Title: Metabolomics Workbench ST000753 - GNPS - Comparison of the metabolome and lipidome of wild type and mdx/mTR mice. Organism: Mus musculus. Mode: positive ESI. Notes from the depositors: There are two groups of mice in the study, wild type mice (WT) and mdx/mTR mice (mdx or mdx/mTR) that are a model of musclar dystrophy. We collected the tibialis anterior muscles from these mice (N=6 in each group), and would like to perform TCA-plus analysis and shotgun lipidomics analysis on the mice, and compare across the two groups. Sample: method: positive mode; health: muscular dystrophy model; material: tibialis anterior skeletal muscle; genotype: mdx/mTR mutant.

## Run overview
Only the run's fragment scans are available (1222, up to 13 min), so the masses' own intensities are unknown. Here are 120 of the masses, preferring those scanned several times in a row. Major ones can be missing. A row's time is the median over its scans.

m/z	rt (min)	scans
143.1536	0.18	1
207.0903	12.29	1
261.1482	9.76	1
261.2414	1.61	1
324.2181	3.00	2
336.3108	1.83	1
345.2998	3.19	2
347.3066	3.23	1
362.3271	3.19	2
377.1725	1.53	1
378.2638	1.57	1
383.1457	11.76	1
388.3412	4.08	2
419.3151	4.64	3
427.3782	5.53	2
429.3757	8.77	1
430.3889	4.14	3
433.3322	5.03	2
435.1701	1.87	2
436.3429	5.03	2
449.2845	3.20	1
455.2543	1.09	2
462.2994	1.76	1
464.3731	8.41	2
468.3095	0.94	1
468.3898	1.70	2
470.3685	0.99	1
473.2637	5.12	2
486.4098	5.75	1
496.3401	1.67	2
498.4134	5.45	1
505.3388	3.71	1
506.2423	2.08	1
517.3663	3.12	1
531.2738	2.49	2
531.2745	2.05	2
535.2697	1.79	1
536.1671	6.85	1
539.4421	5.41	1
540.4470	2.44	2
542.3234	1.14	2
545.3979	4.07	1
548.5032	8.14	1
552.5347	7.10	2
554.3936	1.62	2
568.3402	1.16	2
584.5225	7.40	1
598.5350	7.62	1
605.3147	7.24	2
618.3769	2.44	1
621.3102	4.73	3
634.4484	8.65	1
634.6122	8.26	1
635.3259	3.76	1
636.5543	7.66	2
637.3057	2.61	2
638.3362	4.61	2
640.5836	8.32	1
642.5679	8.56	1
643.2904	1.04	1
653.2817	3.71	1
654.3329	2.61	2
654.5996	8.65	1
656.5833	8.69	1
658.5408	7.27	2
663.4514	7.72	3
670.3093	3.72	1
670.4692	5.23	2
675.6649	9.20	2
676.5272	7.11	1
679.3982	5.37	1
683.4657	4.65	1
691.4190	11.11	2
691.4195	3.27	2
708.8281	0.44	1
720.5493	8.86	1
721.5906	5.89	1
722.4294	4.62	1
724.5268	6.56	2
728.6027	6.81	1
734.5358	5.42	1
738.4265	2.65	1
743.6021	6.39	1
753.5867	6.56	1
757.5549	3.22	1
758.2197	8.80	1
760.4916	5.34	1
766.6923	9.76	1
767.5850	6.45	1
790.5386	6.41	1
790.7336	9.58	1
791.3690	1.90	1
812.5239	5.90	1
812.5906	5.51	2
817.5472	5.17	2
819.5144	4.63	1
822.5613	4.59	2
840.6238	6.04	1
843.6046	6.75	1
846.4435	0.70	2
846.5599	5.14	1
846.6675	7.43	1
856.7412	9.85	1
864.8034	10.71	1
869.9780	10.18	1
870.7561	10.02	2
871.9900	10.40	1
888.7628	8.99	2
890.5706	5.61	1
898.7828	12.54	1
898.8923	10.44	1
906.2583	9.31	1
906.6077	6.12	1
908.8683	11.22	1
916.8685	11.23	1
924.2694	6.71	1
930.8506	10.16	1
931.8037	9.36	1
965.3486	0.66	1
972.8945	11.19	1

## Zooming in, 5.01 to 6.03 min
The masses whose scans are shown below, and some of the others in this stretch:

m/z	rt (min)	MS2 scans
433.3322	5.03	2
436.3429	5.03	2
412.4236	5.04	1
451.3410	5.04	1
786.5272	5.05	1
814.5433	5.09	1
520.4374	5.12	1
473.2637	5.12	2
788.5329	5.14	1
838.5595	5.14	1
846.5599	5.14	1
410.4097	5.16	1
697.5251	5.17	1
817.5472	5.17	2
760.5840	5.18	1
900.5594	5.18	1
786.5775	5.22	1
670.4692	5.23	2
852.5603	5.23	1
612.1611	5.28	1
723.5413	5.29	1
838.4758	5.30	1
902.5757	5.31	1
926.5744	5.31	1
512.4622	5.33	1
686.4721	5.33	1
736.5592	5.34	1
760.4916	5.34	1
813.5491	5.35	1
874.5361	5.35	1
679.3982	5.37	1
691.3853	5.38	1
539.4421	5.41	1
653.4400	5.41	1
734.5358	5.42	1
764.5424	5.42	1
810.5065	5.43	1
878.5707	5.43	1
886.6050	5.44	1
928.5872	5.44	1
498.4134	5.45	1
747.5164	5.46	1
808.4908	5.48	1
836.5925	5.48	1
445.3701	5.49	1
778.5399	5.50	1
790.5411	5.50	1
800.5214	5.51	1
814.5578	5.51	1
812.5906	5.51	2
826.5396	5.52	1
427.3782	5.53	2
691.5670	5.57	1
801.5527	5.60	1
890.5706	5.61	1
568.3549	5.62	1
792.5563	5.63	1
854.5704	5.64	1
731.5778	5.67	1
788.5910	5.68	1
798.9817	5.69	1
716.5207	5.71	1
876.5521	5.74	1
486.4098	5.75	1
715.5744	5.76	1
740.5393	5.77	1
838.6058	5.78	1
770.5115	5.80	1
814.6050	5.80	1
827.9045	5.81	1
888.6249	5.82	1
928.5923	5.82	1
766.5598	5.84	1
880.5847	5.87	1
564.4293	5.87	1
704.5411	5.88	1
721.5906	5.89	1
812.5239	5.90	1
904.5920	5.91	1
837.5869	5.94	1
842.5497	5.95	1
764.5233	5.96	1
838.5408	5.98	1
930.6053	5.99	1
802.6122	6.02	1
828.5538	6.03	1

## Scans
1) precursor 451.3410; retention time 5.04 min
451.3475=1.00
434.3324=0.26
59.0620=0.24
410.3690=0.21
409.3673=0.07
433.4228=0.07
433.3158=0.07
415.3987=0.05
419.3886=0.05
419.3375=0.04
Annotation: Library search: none. No confident formula.

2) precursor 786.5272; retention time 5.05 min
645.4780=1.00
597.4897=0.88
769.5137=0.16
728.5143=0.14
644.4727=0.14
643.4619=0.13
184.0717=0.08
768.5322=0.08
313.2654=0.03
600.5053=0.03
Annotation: Ion formula C42H77NO10P+; adduct and structure open.

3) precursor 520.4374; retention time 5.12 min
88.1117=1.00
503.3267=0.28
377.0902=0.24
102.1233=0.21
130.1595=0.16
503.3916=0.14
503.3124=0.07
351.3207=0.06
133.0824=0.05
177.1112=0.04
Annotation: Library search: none. Ranked ion formulas (unconfirmed): C32H58NO4+ 0.19. By mass alone: 130.1595 C8H20N+, 88.1117 C5H14N+.

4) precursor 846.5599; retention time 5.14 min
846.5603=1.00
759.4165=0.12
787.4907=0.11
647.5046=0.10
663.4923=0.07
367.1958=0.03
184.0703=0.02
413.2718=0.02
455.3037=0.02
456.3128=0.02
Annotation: Tentative composition C46H82NNaO9P+. Confidence 0.73.

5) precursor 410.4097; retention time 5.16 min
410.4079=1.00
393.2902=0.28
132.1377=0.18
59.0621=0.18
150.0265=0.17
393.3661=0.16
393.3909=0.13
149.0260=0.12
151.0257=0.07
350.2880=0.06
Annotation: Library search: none. No confident formula. By mass alone: 132.1377 C7H18NO+.

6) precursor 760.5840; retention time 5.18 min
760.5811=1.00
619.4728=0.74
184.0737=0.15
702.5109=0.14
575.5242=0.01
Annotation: Likely formula C42H82NO8P ([M+H]+, ion C42H83NO8P+). Confidence 0.82. Class: Glycerophospholipids.

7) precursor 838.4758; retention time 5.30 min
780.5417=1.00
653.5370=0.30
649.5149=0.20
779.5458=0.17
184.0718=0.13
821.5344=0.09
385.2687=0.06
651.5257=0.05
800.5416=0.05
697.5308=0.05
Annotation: Tentative composition C48H69KN3O7+. This ion alone may not settle the call.

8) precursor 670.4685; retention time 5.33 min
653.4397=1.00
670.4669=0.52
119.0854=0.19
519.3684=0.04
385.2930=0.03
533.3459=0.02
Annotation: Likely formula C40H60O7 ([M+NH4]+, ion C40H64NO7+). Confidence 0.79.

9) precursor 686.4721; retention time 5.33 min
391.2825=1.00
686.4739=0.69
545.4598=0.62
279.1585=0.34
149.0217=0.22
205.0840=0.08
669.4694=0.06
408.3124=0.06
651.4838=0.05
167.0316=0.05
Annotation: phosphatidylethanolamine; PE 32:3; C37H68NO8P; [M+H]+.

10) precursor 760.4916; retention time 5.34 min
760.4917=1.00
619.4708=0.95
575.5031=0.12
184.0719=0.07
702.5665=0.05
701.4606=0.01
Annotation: Tentative composition C43H71NO8P+. Confidence 0.87. Class: Glycerophospholipids.

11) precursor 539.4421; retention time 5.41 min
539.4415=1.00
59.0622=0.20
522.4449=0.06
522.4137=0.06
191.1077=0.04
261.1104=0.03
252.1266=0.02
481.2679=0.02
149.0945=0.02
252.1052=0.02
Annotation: Ion formula C31H59N2O5+; adduct and structure open. This ion alone may not settle the call.

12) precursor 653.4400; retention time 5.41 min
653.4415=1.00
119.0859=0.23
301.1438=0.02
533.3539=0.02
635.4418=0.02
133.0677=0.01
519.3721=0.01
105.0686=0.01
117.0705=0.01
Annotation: Tentative composition C40H61O7+. This ion alone may not settle the call. Confidence 0.75.

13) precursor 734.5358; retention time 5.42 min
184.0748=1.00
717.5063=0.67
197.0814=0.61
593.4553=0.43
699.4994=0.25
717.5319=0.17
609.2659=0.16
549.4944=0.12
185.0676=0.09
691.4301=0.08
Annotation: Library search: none. No confident formula. Losses from the precursor: NH3 to 717.5063, H2O + NH3 to 699.4994.

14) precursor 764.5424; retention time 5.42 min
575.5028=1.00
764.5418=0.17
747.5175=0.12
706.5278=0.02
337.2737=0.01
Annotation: Likely formula C40H75O10P ([M+NH4]+, ion C40H79NO10P+). Confidence 0.98. Class: Glycerophospholipids.

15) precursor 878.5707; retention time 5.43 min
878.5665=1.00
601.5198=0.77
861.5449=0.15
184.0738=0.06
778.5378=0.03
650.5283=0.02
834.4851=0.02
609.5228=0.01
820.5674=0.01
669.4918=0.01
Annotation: Lipid: PI 36:3 (C45H81O13P, [M+NH4]+).

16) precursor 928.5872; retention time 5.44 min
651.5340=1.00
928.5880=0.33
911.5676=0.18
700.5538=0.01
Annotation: A weak lead: PI 40:6, C49H83O13P, [M+NH4]+. A better scan would help confirm this. Confidence 0.53.

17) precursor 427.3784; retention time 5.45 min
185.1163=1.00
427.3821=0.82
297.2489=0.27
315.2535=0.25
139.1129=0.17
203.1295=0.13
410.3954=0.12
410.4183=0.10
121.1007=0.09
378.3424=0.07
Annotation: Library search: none. Ranked ion formulas (unconfirmed): C26H51O4+ 0.56. The first would be C26H50O4 as [M+H]+. By mass alone: 121.1007 C9H13+.

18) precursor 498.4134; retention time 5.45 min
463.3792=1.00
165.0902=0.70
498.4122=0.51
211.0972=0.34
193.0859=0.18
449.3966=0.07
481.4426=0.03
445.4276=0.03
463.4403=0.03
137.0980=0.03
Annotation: Likely formula C29H52O5 ([M+NH4]+, ion C29H56NO5+). Confidence 0.97.

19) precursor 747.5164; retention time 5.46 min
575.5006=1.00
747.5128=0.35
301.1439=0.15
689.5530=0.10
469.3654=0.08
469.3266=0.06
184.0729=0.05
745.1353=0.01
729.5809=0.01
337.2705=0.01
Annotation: Appears at about the same time as scan 14, and the two masses fit one molecule, C40H75O10P, as [M+NH4]+ there and [M+H]+ here. So this ion is probably C40H76O10P+.

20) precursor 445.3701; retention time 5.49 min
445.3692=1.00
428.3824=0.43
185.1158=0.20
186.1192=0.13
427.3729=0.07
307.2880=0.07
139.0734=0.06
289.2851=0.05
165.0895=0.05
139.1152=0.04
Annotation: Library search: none. No confident formula.

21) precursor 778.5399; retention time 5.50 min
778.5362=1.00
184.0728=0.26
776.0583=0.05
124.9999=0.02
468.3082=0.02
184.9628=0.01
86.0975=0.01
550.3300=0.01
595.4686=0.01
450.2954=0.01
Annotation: Level 3: PC 36:6 | C44H76NO8P | [M+H]+.

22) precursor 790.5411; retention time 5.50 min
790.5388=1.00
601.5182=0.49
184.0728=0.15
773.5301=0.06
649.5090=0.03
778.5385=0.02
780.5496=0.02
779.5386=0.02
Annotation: Tentative composition C45H77NO8P+. Confidence 0.86. Class: Glycerophospholipids.

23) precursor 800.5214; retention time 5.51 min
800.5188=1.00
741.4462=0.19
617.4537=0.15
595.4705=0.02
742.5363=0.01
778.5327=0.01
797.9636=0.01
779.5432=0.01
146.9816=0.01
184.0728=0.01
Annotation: Comes out with scan 21, and together they fit one molecule, C44H76NO8P, as [M+H]+ there and [M+Na]+ here. A weak lead: PC 36:6, C44H76NO8P, [M+Na]+. Confidence 0.60.

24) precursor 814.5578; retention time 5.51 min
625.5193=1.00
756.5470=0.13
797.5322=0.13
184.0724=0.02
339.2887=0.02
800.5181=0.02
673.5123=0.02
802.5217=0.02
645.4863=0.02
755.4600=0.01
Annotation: Lipid: PG 38:5 (C44H77O10P, [M+NH4]+).

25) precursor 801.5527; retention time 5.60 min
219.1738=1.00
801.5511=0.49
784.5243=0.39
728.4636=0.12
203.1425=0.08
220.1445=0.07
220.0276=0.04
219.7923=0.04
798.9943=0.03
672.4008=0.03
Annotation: Tentatively Irganox 3114, CC(C)(C)c1cc(Cn2c(=O)n(Cc3cc(C(C)(C)C)c(O)c(C(C)(C)C)c3)c(=O)n(Cc3cc(C(C)(C)C)c(O)c(C(C)(C)C)c3)c2=O)cc(C(C)(C)C)c1O (C48H69N3O6, [M+NH4]+). Confidence 0.66. Class: Benzene and substituted derivatives.
Chance of each structure for C48H69N3O6 [M+NH4]+:
  Irganox 3114, CC(C)(C)c1cc(Cn2c(=O)n(Cc3cc(C(C)(C)C)c(O)c(C(C)(C)C)c3)c(=O)n(Cc3cc(C(C)(C)C)c(O)c(C(C)(C)C)c3)c2=O)cc(C(C)(C)C)c1O, p=0.66
  something else, p=0.34

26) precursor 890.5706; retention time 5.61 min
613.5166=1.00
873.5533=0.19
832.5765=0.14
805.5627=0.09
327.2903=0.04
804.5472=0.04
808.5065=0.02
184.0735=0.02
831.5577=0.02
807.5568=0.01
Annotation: phosphatidylinositol; PI 37:4; C46H81O13P; [M+NH4]+.

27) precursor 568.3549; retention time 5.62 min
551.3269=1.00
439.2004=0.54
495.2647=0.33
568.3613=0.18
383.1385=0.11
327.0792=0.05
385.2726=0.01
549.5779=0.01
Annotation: Likely formula C34H47O4P ([M+NH4]+, ion C34H51NO4P+). Confidence 0.90.
Chance of each structure for C34H47O4P [M+NH4]+:
  bis(2,4-ditert-butylphenyl) phenyl phosphate, CC(C)(C)c1ccc(OP(=O)(Oc2ccccc2)Oc2ccc(C(C)(C)C)cc2C(C)(C)C)c(C(C)(C)C)c1, p=0.22
  CC(C)(C)c1ccc(OP(=O)(Oc2ccc(C(C)(C)C)cc2)Oc2ccc(C(C)(C)C)cc2C(C)(C)C)cc1 (in silico), p=0.12
  something else, p=0.66

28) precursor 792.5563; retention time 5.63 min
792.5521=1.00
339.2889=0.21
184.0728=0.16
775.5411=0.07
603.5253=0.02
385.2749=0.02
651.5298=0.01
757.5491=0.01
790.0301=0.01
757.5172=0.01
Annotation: Level 4: C45H79NO8P+.

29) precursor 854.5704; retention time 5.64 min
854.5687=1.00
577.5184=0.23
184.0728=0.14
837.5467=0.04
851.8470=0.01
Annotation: Tentative composition C43H85NO13P+. Confidence 0.59.

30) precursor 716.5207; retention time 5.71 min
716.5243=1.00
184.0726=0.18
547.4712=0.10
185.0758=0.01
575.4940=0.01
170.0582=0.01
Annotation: The ion is best explained as C39H75NO8P+.

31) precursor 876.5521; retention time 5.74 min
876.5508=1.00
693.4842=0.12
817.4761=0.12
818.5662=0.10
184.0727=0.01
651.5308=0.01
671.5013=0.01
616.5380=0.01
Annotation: Likely formula C50H80NO8P ([M+Na]+, ion C50H80NNaO8P+). Confidence 0.87. Class: Glycerophospholipids.

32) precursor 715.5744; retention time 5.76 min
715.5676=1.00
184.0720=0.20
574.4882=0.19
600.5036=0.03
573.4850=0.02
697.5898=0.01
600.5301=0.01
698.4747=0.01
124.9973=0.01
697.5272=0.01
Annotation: Fragments are those of a sphingomyelin. Mass fits SM 35:2;O2, C40H79N2O6P, as [M+H]+.

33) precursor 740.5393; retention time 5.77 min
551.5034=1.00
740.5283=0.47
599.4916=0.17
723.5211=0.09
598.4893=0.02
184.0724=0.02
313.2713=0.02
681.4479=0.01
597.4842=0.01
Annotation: Level 3: PG 32:0 | C38H75O10P | [M+NH4]+.

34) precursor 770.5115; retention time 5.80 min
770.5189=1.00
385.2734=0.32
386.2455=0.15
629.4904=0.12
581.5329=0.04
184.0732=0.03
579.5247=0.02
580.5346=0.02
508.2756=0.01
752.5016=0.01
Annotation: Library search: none. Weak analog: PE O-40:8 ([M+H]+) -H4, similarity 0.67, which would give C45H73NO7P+. No confident formula. Losses from the precursor: C2H8NO4P to 629.4904.

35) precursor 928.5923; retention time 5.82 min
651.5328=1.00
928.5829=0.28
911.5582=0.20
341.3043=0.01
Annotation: A weak lead: PI 40:6, C49H83O13P, [M+NH4]+. Confidence 0.58.

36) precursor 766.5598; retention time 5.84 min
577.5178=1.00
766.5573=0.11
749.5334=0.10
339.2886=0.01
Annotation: Likely formula C40H77O10P ([M+NH4]+, ion C40H81NO10P+). Confidence 0.87. Class: Glycerophospholipids.

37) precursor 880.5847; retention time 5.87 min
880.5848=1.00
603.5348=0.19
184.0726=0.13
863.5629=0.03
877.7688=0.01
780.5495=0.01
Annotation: Tentative composition C45H87NO13P+. Confidence 0.86. Class: Glycerophospholipids.

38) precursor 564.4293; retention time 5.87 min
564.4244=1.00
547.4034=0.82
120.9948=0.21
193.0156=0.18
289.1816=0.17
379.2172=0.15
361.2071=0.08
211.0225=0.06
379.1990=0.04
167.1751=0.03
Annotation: [M+NH4]+ of C30H58O6S; a weak lead is Propanoic acid, 3,3'-sulfonylbis-, didodecyl ester, CCCCCCCCCCCCOC(=O)CCS(=O)(=O)CCC(=O)OCCCCCCCCCCCC or something close to it. Confidence 0.61.

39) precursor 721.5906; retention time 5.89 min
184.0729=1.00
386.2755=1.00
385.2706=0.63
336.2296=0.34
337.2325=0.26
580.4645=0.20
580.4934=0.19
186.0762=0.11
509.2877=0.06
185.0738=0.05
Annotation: A weak lead: PC O-31:1, C39H78NO7P, [M+NH4]+. Confidence 0.58.

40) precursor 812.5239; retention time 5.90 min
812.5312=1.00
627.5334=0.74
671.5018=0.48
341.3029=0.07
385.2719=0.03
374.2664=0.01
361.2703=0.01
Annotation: phosphatidylethanolamine; PE 42:10; C47H74NO8P; [M+H]+. Sum composition; the individual chains are not resolved.

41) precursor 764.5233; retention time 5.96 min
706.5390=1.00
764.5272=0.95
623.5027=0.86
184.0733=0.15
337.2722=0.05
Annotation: Ion formula C43H75NO8P+; adduct and structure open. Confidence 0.99. Class: Glycerophospholipids.

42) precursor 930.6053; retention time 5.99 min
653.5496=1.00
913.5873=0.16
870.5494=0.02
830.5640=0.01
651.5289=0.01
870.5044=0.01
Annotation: Level 3: PI 40:5 | C49H85O13P | [M+NH4]+.

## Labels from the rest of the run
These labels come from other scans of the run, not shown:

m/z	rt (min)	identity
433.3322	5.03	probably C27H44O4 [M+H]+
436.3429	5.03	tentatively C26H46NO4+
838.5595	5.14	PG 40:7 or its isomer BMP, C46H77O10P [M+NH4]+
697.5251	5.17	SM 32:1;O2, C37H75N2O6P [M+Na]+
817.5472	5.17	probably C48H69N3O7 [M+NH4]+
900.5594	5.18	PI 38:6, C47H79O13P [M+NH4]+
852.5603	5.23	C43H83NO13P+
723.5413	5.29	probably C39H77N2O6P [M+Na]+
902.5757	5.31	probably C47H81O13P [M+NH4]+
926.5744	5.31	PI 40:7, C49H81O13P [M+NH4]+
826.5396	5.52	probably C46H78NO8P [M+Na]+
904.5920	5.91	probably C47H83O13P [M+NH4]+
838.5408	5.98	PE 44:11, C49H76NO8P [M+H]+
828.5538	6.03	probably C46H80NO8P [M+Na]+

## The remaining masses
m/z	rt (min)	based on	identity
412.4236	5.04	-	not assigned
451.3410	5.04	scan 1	not assigned
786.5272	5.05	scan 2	probably C42H77NO10P+
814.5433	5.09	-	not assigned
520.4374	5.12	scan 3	not assigned
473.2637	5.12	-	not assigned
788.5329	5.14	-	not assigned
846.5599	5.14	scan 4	tentatively C46H82NNaO9P+
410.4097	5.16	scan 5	not assigned
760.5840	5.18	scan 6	probably C42H82NO8P [M+H]+
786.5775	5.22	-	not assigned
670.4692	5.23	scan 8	probably C40H60O7 [M+NH4]+
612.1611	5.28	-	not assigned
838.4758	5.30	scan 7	tentatively C48H69KN3O7+
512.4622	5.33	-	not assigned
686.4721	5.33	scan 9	PE 32:3, C37H68NO8P [M+H]+
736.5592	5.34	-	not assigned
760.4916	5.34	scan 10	tentatively C43H71NO8P+
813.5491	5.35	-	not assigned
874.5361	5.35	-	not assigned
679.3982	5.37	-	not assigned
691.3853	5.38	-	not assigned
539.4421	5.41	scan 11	probably C31H59N2O5+
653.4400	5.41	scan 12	tentatively C40H61O7+
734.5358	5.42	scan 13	not assigned
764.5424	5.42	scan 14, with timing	probably [M+NH4]+ of the molecule that gives 747.5164 (C40H75O10P)
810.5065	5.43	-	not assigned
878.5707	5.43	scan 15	PI 36:3, C45H81O13P [M+NH4]+
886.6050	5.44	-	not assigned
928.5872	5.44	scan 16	tentatively PI 40:6, C49H83O13P [M+NH4]+
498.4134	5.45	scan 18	probably C29H52O5 [M+NH4]+
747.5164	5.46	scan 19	probably C40H75O10P [M+H]+
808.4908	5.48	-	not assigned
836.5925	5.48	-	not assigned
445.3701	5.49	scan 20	not assigned
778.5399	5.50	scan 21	PC 36:6, C44H76NO8P [M+H]+
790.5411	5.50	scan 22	tentatively C45H77NO8P+
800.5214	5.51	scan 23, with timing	probably [M+Na]+ of the molecule that gives 778.5399 (PC 36:6)
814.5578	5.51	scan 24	PG 38:5 or its isomer BMP, C44H77O10P [M+NH4]+
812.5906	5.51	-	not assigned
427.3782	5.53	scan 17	not assigned
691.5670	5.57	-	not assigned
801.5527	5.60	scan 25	tentatively Irganox 3114, C48H69N3O6 [M+NH4]+, usually a lab contaminant
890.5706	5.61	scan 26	PI 37:4, C46H81O13P [M+NH4]+
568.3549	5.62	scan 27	probably C34H47O4P [M+NH4]+
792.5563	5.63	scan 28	C45H79NO8P+
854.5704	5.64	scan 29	tentatively C43H85NO13P+
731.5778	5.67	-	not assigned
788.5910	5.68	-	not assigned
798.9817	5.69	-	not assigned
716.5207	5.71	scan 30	C39H75NO8P+
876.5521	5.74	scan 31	probably C50H80NO8P [M+Na]+
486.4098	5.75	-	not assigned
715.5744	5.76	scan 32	SM 35:2;O2, C40H79N2O6P [M+H]+
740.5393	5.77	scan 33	PG 32:0 or its isomer BMP, C38H75O10P [M+NH4]+
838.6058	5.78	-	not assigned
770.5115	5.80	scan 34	not assigned
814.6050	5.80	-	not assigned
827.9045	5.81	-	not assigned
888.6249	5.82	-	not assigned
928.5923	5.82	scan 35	tentatively PI 40:6, C49H83O13P [M+NH4]+
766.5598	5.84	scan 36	probably C40H77O10P [M+NH4]+
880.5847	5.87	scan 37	tentatively C45H87NO13P+
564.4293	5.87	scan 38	tentatively Propanoic acid, 3,3'-sulfonylbis-, didodecyl ester or an isomer, C30H58O6S [M+NH4]+, usually a lab contaminant
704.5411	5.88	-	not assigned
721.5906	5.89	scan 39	tentatively PC O-31:1, C39H78NO7P [M+NH4]+
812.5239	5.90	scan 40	PE 42:10, C47H74NO8P [M+H]+
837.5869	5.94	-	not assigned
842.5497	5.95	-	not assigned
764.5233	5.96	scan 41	C43H75NO8P+
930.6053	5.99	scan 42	PI 40:5, C49H85O13P [M+NH4]+
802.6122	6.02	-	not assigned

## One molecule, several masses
- At 5.46 min, 2 masses probably come from one molecule, C40H75O10P: 747.5164 [M+H]+ and 764.5424 [M+NH4]+.
- At 5.50 min, 2 masses probably come from one molecule, PC 36:6 (C44H76NO8P): 778.5399 [M+H]+ and 800.5214 [M+Na]+.